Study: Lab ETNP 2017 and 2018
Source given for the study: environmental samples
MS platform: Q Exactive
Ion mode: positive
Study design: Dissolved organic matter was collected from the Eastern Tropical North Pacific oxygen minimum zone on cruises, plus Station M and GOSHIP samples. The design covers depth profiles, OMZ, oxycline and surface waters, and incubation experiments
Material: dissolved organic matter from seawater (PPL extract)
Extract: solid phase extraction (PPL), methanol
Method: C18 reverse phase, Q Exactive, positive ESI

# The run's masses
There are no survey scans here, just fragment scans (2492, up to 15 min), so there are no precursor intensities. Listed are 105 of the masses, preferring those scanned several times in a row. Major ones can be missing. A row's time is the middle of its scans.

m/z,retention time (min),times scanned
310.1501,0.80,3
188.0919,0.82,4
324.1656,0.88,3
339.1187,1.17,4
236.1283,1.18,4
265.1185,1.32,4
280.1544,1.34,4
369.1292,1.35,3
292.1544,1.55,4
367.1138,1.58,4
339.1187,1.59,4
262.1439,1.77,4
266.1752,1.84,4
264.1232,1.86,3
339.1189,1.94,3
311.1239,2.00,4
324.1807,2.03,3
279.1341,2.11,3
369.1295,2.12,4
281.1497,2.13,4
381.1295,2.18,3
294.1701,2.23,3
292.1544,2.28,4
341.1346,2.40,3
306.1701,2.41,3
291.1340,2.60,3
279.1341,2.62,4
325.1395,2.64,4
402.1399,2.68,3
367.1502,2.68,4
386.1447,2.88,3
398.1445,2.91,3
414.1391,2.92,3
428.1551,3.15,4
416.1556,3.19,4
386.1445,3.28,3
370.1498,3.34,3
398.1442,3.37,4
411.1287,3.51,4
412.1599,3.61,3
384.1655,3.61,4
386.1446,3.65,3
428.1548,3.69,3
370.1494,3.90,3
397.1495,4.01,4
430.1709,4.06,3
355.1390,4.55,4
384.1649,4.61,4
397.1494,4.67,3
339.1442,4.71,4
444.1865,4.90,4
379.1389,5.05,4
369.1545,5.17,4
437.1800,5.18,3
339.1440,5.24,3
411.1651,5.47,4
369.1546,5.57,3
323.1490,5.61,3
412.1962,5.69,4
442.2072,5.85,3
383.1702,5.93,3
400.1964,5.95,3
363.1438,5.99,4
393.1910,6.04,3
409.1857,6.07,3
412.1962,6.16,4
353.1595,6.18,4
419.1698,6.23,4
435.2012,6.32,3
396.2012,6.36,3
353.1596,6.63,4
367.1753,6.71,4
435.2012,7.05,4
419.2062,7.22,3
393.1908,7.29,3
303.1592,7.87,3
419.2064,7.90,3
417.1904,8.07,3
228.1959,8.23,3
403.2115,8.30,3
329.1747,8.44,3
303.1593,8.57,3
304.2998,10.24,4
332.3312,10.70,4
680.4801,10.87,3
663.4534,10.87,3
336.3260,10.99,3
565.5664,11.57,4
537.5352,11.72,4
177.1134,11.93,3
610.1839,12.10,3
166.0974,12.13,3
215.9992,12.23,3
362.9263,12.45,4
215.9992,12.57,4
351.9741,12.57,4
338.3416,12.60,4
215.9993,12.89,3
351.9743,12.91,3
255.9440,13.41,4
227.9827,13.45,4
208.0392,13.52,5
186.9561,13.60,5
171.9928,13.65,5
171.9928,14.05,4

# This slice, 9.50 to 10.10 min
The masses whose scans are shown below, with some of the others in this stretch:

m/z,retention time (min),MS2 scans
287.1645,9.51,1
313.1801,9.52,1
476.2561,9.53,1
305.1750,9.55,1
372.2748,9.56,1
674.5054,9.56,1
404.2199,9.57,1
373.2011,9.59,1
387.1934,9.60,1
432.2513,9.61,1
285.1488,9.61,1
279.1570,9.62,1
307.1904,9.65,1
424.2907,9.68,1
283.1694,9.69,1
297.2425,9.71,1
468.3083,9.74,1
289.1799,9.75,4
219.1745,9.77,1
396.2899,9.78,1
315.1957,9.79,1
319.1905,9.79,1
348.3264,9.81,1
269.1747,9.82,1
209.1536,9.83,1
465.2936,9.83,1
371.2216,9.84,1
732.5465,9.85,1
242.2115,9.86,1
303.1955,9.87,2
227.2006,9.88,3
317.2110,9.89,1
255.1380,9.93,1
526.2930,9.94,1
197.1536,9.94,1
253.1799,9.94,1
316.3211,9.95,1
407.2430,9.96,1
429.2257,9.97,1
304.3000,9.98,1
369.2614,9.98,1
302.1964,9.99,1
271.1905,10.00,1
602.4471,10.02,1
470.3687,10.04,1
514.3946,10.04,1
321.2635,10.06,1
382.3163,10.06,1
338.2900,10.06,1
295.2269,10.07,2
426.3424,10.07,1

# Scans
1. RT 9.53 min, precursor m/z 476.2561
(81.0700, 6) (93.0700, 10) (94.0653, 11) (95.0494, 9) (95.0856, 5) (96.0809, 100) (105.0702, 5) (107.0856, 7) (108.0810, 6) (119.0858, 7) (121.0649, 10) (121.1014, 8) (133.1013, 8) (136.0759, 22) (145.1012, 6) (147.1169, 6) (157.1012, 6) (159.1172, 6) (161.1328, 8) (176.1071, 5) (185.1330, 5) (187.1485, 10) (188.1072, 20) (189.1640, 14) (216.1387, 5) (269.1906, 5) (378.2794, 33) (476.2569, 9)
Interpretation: Losses from the precursor: H3PO4 to 378.2794. Fragments with one fitting formula: 161.1328 C12H17+, 159.1172 C12H15+, 157.1012 C12H13+, 147.1169 C11H15+, 145.1012 C11H13+, 136.0759 C8H10NO+, 133.1013 C10H13+, 121.1014 C9H13+, 121.0649 C8H9O+, 119.0858 C9H11+, 108.0810 C7H10N+, 107.0856 C8H11+, 96.0809 C6H10N+, 95.0856 C7H11+, 95.0494 C6H7O+, 94.0653 C6H8N+, 93.0700 C7H9+, 81.0700 C6H9+. Candidate ion formulas, none certain: C26H39NO5P+, score 0.36. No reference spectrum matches.

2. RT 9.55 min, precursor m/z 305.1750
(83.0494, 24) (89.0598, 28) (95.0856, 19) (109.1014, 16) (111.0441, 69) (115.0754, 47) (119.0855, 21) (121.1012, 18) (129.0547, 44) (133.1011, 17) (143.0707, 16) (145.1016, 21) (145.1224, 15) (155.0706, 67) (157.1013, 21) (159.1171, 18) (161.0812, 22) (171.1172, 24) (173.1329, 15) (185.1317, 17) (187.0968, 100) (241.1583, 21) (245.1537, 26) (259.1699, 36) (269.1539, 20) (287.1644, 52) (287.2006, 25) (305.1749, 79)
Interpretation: The ion is C18H25O4+. This scan alone may not settle the call. (p = 0.97).
Peak formulas, by exact mass:
- 83.0494 C5H7O+
- 95.0856 C7H11+
- 109.1014 C8H13+
- 111.0441 C6H7O2+
- 115.0754 C6H11O2+
- 119.0855 C9H11+
- 121.1012 C9H13+
- 129.0547 C6H9O3+
- 133.1011 C10H13+
- 143.0707 C7H11O3+
- 145.1016 C11H13+
- 145.1224 C8H17O2+
- 155.0706 C8H11O3+
- 157.1013 C12H13+
- 159.1171 C12H15+
- 161.0812 C7H13O4+
- 171.1172 C13H15+
- 173.1329 C13H17+
- 185.1317 C14H17+
- 187.0968 C9H15O4+
- 241.1583 C17H21O+
- 245.1537 C16H21O2+
- 259.1699 C17H23O2+
- 269.1539 C18H21O2+
- 287.1644 C18H23O3+
- 305.1749 C18H25O4+ (precursor)

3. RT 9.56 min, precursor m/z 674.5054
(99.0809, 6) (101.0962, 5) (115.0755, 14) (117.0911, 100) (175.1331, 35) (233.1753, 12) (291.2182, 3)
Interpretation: Likely PPG (11), CC(O)COC(C)COC(C)COC(C)COC(C)COC(C)COC(C)COC(C)COC(C)COC(C)COC(C)CO (C33H68O12, [M+NH4]+). (p = 0.71).
Possible structures for C33H68O12 [M+NH4]+ (probability):
- PPG (11), CC(O)COC(C)COC(C)COC(C)COC(C)COC(C)COC(C)COC(C)COC(C)COC(C)COC(C)CO, p=0.71
- none of these, p=0.29
Peak formulas, by exact mass:
- 99.0809 C6H11O+
- 101.0962 C6H13O+
- 115.0755 C6H11O2+
- 117.0911 C6H13O2+
- 175.1331 C9H19O3+
- 233.1753 C12H25O4+

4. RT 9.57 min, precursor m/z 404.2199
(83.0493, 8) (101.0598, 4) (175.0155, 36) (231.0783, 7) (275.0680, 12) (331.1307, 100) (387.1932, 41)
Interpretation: Reads as metal adduct ion. (p = 0.57)

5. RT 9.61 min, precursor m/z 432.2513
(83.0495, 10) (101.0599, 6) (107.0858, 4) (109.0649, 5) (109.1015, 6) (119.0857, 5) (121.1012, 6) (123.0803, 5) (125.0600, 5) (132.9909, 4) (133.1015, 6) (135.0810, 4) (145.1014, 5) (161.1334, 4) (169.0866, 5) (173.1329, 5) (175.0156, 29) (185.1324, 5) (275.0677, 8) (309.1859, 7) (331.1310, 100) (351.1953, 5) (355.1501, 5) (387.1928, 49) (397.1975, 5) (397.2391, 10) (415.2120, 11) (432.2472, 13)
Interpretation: Losses from the precursor: C2H7N to 387.1928. Fragments with one fitting formula: 173.1329 C13H17+, 145.1014 C11H13+, 133.1015 C10H13+, 125.0600 C7H9O2+, 121.1012 C9H13+, 119.0857 C9H11+, 109.1015 C8H13+, 101.0599 C5H9O2+, 83.0495 C5H7O+. Candidate ion formulas, none certain: C21H39NO6P+, score 0.17. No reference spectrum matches.

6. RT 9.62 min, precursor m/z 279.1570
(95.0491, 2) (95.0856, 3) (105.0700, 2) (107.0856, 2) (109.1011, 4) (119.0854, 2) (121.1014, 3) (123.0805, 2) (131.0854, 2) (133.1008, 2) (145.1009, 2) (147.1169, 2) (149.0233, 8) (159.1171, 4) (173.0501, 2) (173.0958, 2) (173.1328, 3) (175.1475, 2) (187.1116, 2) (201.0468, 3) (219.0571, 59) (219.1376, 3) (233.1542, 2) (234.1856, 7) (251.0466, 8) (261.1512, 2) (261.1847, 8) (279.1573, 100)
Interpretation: Ion formula probably C14H24NaO4+.

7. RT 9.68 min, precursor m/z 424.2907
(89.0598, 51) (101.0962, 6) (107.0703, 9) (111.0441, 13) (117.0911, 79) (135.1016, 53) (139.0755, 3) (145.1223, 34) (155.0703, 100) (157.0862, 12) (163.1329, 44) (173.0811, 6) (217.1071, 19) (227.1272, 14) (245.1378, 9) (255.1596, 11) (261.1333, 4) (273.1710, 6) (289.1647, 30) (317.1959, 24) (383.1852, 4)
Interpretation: [M+NH4]+ of C20H38O8; best candidate, uncertain: CCCCOCCOCCOC(=O)CCCCC(=O)OCCOCCOCC. (p = 0.65).
Possible structures for C20H38O8 [M+NH4]+ (probability):
- CCCCOCCOCCOC(=O)CCCCC(=O)OCCOCCOCC, p=0.65
- none of these, p=0.35
Peak formulas, by exact mass:
- 89.0598 C4H9O2+
- 101.0962 C6H13O+
- 107.0703 C4H11O3+
- 111.0441 C6H7O2+
- 117.0911 C6H13O2+
- 135.1016 C6H15O3+
- 145.1223 C8H17O2+
- 155.0703 C8H11O3+
- 157.0862 C8H13O3+
- 163.1329 C8H19O3+
- 173.0811 C8H13O4+
- 217.1071 C10H17O5+
- 227.1272 C12H19O4+

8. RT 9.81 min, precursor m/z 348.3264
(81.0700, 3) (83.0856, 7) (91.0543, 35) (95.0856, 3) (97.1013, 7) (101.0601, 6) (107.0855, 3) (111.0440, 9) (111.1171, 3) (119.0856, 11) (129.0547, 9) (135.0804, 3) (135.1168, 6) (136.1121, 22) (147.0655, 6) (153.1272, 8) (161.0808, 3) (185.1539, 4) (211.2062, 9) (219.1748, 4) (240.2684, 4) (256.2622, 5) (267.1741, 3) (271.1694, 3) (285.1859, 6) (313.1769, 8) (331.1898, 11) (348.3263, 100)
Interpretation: The ion is C23H42NO+. (p = 0.97). Class: Benzene and substituted derivatives. This scan alone may not settle the call.
Peak formulas, by exact mass:
- 81.0700 C6H9+
- 83.0856 C6H11+
- 91.0543 C7H7+
- 95.0856 C7H11+
- 97.1013 C7H13+
- 107.0855 C8H11+
- 111.1171 C8H15+
- 119.0856 C9H11+
- 135.0804 C9H11O+
- 135.1168 C10H15+
- 136.1121 C9H14N+
- 153.1272 C10H17O+
- 211.2062 C14H27O+
- 219.1748 C15H23O+
- 240.2684 C16H34N+
- 348.3263 C23H42NO+ (precursor)

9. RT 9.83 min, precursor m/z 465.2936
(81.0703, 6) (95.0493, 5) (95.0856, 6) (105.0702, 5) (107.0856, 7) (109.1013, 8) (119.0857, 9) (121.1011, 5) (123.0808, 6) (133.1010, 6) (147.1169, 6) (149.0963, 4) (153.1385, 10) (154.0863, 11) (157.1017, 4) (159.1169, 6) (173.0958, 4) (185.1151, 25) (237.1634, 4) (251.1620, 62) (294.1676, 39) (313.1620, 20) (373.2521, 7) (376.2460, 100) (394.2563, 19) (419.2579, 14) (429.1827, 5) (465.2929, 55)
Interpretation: Ion formula probably C23H42N2NaO6+. Another ion of the same compound would help confirm this. (p = 0.72).
Peak formulas, by exact mass:
- 81.0703 C6H9+
- 95.0493 C6H7O+
- 95.0856 C7H11+
- 105.0702 C8H9+
- 107.0856 C8H11+
- 109.1013 C8H13+
- 119.0857 C9H11+
- 121.1011 C9H13+
- 123.0808 C8H11O+
- 133.1010 C10H13+
- 147.1169 C11H15+
- 149.0963 C10H13O+
- 153.1385 C9H17N2+
- 154.0863 C8H12NO2+
- 157.1017 C12H13+
- 159.1169 C12H15+
- 173.0958 C12H13O+
- 185.1151 C8H18NaO3+
- 237.1634 C18H21+
- 251.1620 C13H24NaO3+
- 294.1676 C14H25NNaO4+
- 313.1620 C14H26NaO6+
- 376.2460 C20H35NNaO4+
- 394.2563 C20H37NNaO5+
- 465.2929 C23H42N2NaO6+ (precursor)

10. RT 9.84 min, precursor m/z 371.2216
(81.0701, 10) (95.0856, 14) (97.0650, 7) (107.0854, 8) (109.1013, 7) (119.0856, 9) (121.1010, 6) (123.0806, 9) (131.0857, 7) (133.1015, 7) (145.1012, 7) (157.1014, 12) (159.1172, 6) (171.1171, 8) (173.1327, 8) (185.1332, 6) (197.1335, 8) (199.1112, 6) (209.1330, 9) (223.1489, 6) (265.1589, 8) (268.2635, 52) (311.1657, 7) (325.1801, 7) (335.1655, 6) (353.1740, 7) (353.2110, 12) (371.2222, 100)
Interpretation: The ion is C23H31O4+. (p = 0.95).
Peak formulas, by exact mass:
- 81.0701 C6H9+
- 95.0856 C7H11+
- 97.0650 C6H9O+
- 107.0854 C8H11+
- 109.1013 C8H13+
- 119.0856 C9H11+
- 121.1010 C9H13+
- 123.0806 C8H11O+
- 131.0857 C10H11+
- 133.1015 C10H13+
- 145.1012 C11H13+
- 157.1014 C12H13+
- 159.1172 C12H15+
- 171.1171 C13H15+
- 173.1327 C13H17+
- 185.1332 C14H17+
- 197.1335 C15H17+
- 199.1112 C14H15O+
- 209.1330 C16H17+
- 223.1489 C17H19+
- 265.1589 C19H21O+
- 325.1801 C21H25O3+
- 353.2110 C23H29O3+
- 371.2222 C23H31O4+ (precursor)

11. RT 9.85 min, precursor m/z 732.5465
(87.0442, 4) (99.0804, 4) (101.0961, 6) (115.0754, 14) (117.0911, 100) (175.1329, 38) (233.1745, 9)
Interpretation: Likely PPG (12), CC(O)COC(C)COC(C)COC(C)COC(C)COC(C)COC(C)COC(C)COC(C)COC(C)COC(C)COC(C)CO (C36H74O13, [M+NH4]+). (p = 0.89).
Possible structures for C36H74O13 [M+NH4]+ (probability):
- PPG (12), CC(O)COC(C)COC(C)COC(C)COC(C)COC(C)COC(C)COC(C)COC(C)COC(C)COC(C)COC(C)CO, p=0.89
- none of these, p=0.11
Peak formulas, by exact mass:
- 99.0804 C6H11O+
- 101.0961 C6H13O+
- 115.0754 C6H11O2+
- 117.0911 C6H13O2+
- 175.1329 C9H19O3+
- 233.1745 C12H25O4+

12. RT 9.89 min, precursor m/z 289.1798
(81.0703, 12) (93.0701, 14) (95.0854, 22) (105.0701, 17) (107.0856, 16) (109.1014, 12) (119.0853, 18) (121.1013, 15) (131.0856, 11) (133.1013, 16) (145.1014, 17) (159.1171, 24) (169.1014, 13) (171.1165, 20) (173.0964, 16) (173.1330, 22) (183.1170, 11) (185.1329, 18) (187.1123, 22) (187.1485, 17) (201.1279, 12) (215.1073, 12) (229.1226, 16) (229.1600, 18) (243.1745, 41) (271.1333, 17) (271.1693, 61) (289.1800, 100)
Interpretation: The ion is C18H25O3+. (p = 0.98).
Possible structures for C18H24O3 [M+H]+ (probability):
- CC1(C)C2CCC3CCCC4C(C=O)C(C(=O)O)=C(C2)C341, p=0.04
- Hynapene B, CC1=C(C=CC=CC(=O)O)C2C(C)CC(C)CC2CC1=O, p=0.04
- CC1CCC2C3=C1C(=O)OC3C1(C)CC(=O)CC1CC2C, p=0.03
- none of these, p=0.89
Peak formulas, by exact mass:
- 81.0703 C6H9+
- 93.0701 C7H9+
- 95.0854 C7H11+
- 105.0701 C8H9+
- 107.0856 C8H11+
- 109.1014 C8H13+
- 119.0853 C9H11+
- 121.1013 C9H13+
- 131.0856 C10H11+
- 133.1013 C10H13+
- 145.1014 C11H13+
- 159.1171 C12H15+
- 169.1014 C13H13+
- 171.1165 C13H15+
- 173.0964 C12H13O+
- 173.1330 C13H17+
- 183.1170 C14H15+
- 185.1329 C14H17+
- 187.1123 C13H15O+
- 187.1485 C14H19+
- 201.1279 C14H17O+
- 215.1073 C14H15O2+
- 229.1226 C15H17O2+
- 243.1745 C17H23O+
- 271.1693 C18H23O2+
- 289.1800 C18H25O3+ (precursor)

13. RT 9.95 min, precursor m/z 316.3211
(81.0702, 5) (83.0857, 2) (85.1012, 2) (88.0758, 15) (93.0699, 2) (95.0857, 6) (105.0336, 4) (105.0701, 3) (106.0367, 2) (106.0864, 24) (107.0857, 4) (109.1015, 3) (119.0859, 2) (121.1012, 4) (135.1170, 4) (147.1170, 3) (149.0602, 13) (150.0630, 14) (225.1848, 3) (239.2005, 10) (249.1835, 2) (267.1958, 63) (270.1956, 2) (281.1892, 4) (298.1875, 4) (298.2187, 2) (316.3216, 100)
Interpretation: The ion is C19H42NO2+.

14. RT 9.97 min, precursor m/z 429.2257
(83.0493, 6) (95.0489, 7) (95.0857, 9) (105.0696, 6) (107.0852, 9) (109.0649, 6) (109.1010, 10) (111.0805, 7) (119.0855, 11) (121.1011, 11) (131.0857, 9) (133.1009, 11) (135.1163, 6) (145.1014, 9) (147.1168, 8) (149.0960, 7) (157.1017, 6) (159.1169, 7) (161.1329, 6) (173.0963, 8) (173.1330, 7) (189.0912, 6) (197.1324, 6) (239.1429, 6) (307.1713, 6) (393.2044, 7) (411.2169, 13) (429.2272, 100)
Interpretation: Ion formula probably C25H33O6+. This scan alone may not settle the call. (p = 0.75).
Peak formulas, by exact mass:
- 83.0493 C5H7O+
- 95.0489 C6H7O+
- 95.0857 C7H11+
- 105.0696 C8H9+
- 107.0852 C8H11+
- 109.0649 C7H9O+
- 109.1010 C8H13+
- 111.0805 C7H11O+
- 119.0855 C9H11+
- 121.1011 C9H13+
- 131.0857 C10H11+
- 133.1009 C10H13+
- 135.1163 C10H15+
- 145.1014 C11H13+
- 147.1168 C11H15+
- 149.0960 C10H13O+
- 157.1017 C12H13+
- 159.1169 C12H15+
- 161.1329 C12H17+
- 173.0963 C12H13O+
- 173.1330 C13H17+
- 189.0912 C12H13O2+
- 197.1324 C15H17+
- 239.1429 C17H19O+
- 411.2169 C25H31O5+
- 429.2272 C25H33O6+ (precursor)

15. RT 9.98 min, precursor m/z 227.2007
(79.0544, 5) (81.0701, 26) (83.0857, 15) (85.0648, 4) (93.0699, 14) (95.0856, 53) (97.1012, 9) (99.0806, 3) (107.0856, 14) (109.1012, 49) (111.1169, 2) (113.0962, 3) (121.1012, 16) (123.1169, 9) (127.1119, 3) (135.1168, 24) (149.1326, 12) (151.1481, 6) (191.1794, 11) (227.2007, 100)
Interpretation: C14H27O2+; most likely C14H26O2 as [M+H]+. No structure assigned. (p = 0.90).
Possible structures for C14H26O2 [M+H]+ (probability):
- 14-hydroxytetradec-9-en-2-one, CC(=O)CCCCCCC=CCCCCO, p=0.26
- none of these, p=0.74
Peak formulas, by exact mass:
- 79.0544 C6H7+
- 81.0701 C6H9+
- 83.0857 C6H11+
- 85.0648 C5H9O+
- 93.0699 C7H9+
- 95.0856 C7H11+
- 97.1012 C7H13+
- 99.0806 C6H11O+
- 107.0856 C8H11+
- 109.1012 C8H13+
- 111.1169 C8H15+
- 113.0962 C7H13O+
- 121.1012 C9H13+
- 123.1169 C9H15+
- 127.1119 C8H15O+
- 149.1326 C11H17+
- 151.1481 C11H19+
- 191.1794 C14H23+
- 227.2007 C14H27O2+ (precursor)

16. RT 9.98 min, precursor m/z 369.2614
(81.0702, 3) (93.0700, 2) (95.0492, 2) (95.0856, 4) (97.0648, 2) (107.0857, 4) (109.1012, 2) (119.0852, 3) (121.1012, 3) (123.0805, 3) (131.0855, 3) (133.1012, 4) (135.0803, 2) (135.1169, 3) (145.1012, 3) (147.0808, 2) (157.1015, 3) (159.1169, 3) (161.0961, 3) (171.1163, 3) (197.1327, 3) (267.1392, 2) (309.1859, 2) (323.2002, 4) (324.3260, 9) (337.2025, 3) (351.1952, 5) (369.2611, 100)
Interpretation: C19H38NaO5+; most likely C19H38O5 as [M+Na]+. No structure assigned. Another ion of the same compound would help confirm this. (p = 0.89).
Peak formulas, by exact mass:
- 81.0702 C6H9+
- 93.0700 C7H9+
- 95.0492 C6H7O+
- 95.0856 C7H11+
- 97.0648 C6H9O+
- 107.0857 C8H11+
- 109.1012 C8H13+
- 119.0852 C9H11+
- 121.1012 C9H13+
- 123.0805 C8H11O+
- 131.0855 C10H11+
- 133.1012 C10H13+
- 135.0803 C9H11O+
- 135.1169 C10H15+
- 145.1012 C11H13+
- 147.0808 C10H11O+
- 157.1015 C12H13+
- 159.1169 C12H15+
- 161.0961 C11H13O+
- 171.1163 C13H15+
- 369.2611 C19H38NaO5+ (precursor)

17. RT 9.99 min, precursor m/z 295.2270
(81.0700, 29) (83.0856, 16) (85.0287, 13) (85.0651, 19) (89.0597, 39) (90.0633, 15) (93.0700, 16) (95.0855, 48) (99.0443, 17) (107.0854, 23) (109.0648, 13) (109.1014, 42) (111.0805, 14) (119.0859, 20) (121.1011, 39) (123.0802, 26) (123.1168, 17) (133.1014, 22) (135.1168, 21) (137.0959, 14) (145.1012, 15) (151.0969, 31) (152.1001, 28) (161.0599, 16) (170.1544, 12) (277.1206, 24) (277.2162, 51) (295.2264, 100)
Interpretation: The ion is C18H31O3+. (p = 1.00).
Peak formulas, by exact mass:
- 81.0700 C6H9+
- 83.0856 C6H11+
- 85.0287 C4H5O2+
- 85.0651 C5H9O+
- 93.0700 C7H9+
- 95.0855 C7H11+
- 99.0443 C5H7O2+
- 107.0854 C8H11+
- 109.0648 C7H9O+
- 109.1014 C8H13+
- 111.0805 C7H11O+
- 119.0859 C9H11+
- 121.1011 C9H13+
- 123.0802 C8H11O+
- 123.1168 C9H15+
- 133.1014 C10H13+
- 135.1168 C10H15+
- 137.0959 C9H13O+
- 145.1012 C11H13+
- 277.2162 C18H29O2+
- 295.2264 C18H31O3+ (precursor)

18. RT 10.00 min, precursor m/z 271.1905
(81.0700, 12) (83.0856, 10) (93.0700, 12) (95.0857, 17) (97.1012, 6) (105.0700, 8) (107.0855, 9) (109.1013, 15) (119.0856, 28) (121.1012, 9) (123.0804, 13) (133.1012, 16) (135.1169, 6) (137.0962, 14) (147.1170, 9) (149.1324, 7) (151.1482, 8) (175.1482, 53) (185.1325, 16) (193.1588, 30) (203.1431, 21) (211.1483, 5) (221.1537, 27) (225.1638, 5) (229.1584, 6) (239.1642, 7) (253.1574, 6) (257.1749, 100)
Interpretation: A weak lead: FA 14:2;O2 methyl ester, C15H26O4, [M+H]+. (p = 0.54).
Peak formulas, by exact mass:
- 81.0700 C6H9+
- 83.0856 C6H11+
- 93.0700 C7H9+
- 95.0857 C7H11+
- 97.1012 C7H13+
- 105.0700 C8H9+
- 107.0855 C8H11+
- 109.1013 C8H13+
- 119.0856 C9H11+
- 121.1012 C9H13+
- 123.0804 C8H11O+
- 133.1012 C10H13+
- 135.1169 C10H15+
- 137.0962 C9H13O+
- 147.1170 C11H15+
- 149.1324 C11H17+
- 151.1482 C11H19+
- 175.1482 C13H19+
- 185.1325 C14H17+
- 193.1588 C13H21O+
- 203.1431 C14H19O+
- 221.1537 C14H21O2+
- 239.1642 C14H23O3+
- 257.1749 C14H25O4+

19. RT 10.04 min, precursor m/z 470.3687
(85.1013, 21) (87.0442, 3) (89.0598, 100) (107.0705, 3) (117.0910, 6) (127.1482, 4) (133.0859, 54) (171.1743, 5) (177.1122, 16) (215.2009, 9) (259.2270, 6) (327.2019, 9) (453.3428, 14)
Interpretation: [M+NH4]+ of C23H48O8; best candidate, uncertain: CCCCCCCCCOCCOCCOCCOCCOCCOCCOCCO. (p = 0.62). Class: Organooxygen compounds.
Possible structures for C23H48O8 [M+NH4]+ (probability):
- CCCCCCCCCOCCOCCOCCOCCOCCOCCOCCO, p=0.62
- none of these, p=0.38
Peak formulas, by exact mass:
- 85.1013 C6H13+
- 89.0598 C4H9O2+
- 117.0910 C6H13O2+
- 127.1482 C9H19+
- 133.0859 C6H13O3+
- 171.1743 C11H23O+
- 177.1122 C8H17O4+
- 215.2009 C13H27O2+
- 327.2019 C14H31O8+
- 453.3428 C23H49O8+

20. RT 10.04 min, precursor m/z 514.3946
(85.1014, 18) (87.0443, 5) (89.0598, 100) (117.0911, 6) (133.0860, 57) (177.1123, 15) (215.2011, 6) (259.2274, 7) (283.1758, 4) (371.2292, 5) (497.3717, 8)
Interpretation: [M+NH4]+ of C25H52O9; best candidate, uncertain: CCCCCCCCCOCCOCCOCCOCCOCCOCCOCCOCCO. (p = 0.64).
Possible structures for C25H52O9 [M+NH4]+ (probability):
- CCCCCCCCCOCCOCCOCCOCCOCCOCCOCCOCCO, p=0.64
- none of these, p=0.36
Peak formulas, by exact mass:
- 85.1014 C6H13+
- 87.0443 C4H7O2+
- 89.0598 C4H9O2+
- 117.0911 C6H13O2+
- 133.0860 C6H13O3+
- 177.1123 C8H17O4+
- 215.2011 C13H27O2+
- 259.2274 C15H31O3+

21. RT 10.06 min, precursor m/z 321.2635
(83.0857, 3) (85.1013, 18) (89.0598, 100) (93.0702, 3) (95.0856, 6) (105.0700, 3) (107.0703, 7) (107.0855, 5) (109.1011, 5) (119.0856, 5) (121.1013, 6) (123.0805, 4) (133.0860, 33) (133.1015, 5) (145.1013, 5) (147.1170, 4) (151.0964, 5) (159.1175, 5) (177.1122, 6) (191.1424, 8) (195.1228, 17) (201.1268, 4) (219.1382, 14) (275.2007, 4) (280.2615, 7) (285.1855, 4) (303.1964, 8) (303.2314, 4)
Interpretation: [M+H]+ of C17H36O5; a weak lead is 2-[2-[2-(2-nonoxyethoxy)ethoxy]ethoxy]ethanol, CCCCCCCCCOCCOCCOCCOCCO or something close to it. (p = 0.50). Class: Organooxygen compounds.
Possible structures for C17H36O5 [M+H]+ (probability):
- 2-[2-[2-(2-nonoxyethoxy)ethoxy]ethoxy]ethanol, CCCCCCCCCOCCOCCOCCOCCO, p=0.20
- none of these, p=0.80
Peak formulas, by exact mass:
- 85.1013 C6H13+
- 95.0856 C7H11+
- 107.0703 C4H11O3+
- 107.0855 C8H11+
- 109.1011 C8H13+
- 119.0856 C9H11+
- 121.1013 C9H13+
- 133.1015 C10H13+
- 145.1013 C11H13+
- 151.0964 C6H15O4+
- 159.1175 C12H15+
- 195.1228 C8H19O5+

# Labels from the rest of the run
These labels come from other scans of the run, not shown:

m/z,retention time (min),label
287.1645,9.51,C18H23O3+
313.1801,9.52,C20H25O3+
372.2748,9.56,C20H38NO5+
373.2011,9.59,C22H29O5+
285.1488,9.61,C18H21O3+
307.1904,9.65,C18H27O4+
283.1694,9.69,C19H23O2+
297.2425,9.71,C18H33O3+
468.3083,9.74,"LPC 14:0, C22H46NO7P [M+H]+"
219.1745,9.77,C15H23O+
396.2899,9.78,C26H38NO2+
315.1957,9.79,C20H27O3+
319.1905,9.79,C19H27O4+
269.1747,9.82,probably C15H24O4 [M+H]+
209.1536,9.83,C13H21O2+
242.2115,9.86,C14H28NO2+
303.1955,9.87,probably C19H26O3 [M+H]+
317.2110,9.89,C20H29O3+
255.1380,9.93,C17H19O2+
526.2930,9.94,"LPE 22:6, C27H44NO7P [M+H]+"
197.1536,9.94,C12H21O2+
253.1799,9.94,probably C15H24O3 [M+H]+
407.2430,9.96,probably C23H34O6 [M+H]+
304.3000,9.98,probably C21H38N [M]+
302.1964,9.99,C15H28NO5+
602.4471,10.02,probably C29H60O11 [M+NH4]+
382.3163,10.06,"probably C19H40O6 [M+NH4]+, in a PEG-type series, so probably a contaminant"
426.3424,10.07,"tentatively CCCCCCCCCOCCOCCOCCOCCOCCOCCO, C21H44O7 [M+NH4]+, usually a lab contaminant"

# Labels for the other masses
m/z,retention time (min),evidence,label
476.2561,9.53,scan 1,unlabelled
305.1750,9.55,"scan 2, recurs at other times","probably C18H25O4+ (perhaps background, or a peak's tail)"
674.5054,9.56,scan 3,"likely PPG (11), C33H68O12 [M+NH4]+, usually a lab contaminant"
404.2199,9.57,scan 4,probably a metal adduct ion
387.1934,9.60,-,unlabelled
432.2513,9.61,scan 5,unlabelled
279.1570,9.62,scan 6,tentatively C14H24NaO4+
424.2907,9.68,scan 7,"tentatively CCCCOCCOCCOC(=O)CCCCC(=O)OCCOCCOCC, C20H38O8 [M+NH4]+, usually a lab contaminant"
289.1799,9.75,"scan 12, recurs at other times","C18H25O3+ (perhaps background, or a peak's tail)"
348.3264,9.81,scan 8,probably C23H42NO+
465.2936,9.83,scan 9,tentatively C23H42N2NaO6+
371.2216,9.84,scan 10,C23H31O4+
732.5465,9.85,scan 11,"likely PPG (12), C36H74O13 [M+NH4]+, usually a lab contaminant"
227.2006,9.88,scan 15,probably C14H26O2 [M+H]+
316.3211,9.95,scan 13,probably C19H42NO2+
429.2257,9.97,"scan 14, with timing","tentatively C25H33O6+, though it may just be [M+Na]+ of the molecule that gives 407.2430 (C23H34O6)"
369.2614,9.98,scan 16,probably C19H38O5 [M+Na]+
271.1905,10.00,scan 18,"tentatively FA 14:2;O2 methyl ester, C15H26O4 [M+H]+"
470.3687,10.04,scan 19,"tentatively CCCCCCCCCOCCOCCOCCOCCOCCOCCOCCO, C23H48O8 [M+NH4]+, usually a lab contaminant"
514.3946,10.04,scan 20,"tentatively CCCCCCCCCOCCOCCOCCOCCOCCOCCOCCOCCO, C25H52O9 [M+NH4]+, usually a lab contaminant"
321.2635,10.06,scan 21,"tentatively 2-[2-[2-(2-nonoxyethoxy)ethoxy]ethoxy]ethanol or an isomer, C17H36O5 [M+H]+, usually a lab contaminant"
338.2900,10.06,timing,"probably [M+NH4]+ of the molecule that gives 321.2635 (C17H36O5), usually a lab contaminant"
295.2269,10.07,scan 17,C18H31O3+

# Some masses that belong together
- At 10.06 min, 2 masses probably come from one molecule, tentatively 2-[2-[2-(2-nonoxyethoxy)ethoxy]ethoxy]ethanol or an isomer (C17H36O5), usually a lab contaminant: 321.2635 [M+H]+ and 338.2900 [M+NH4]+.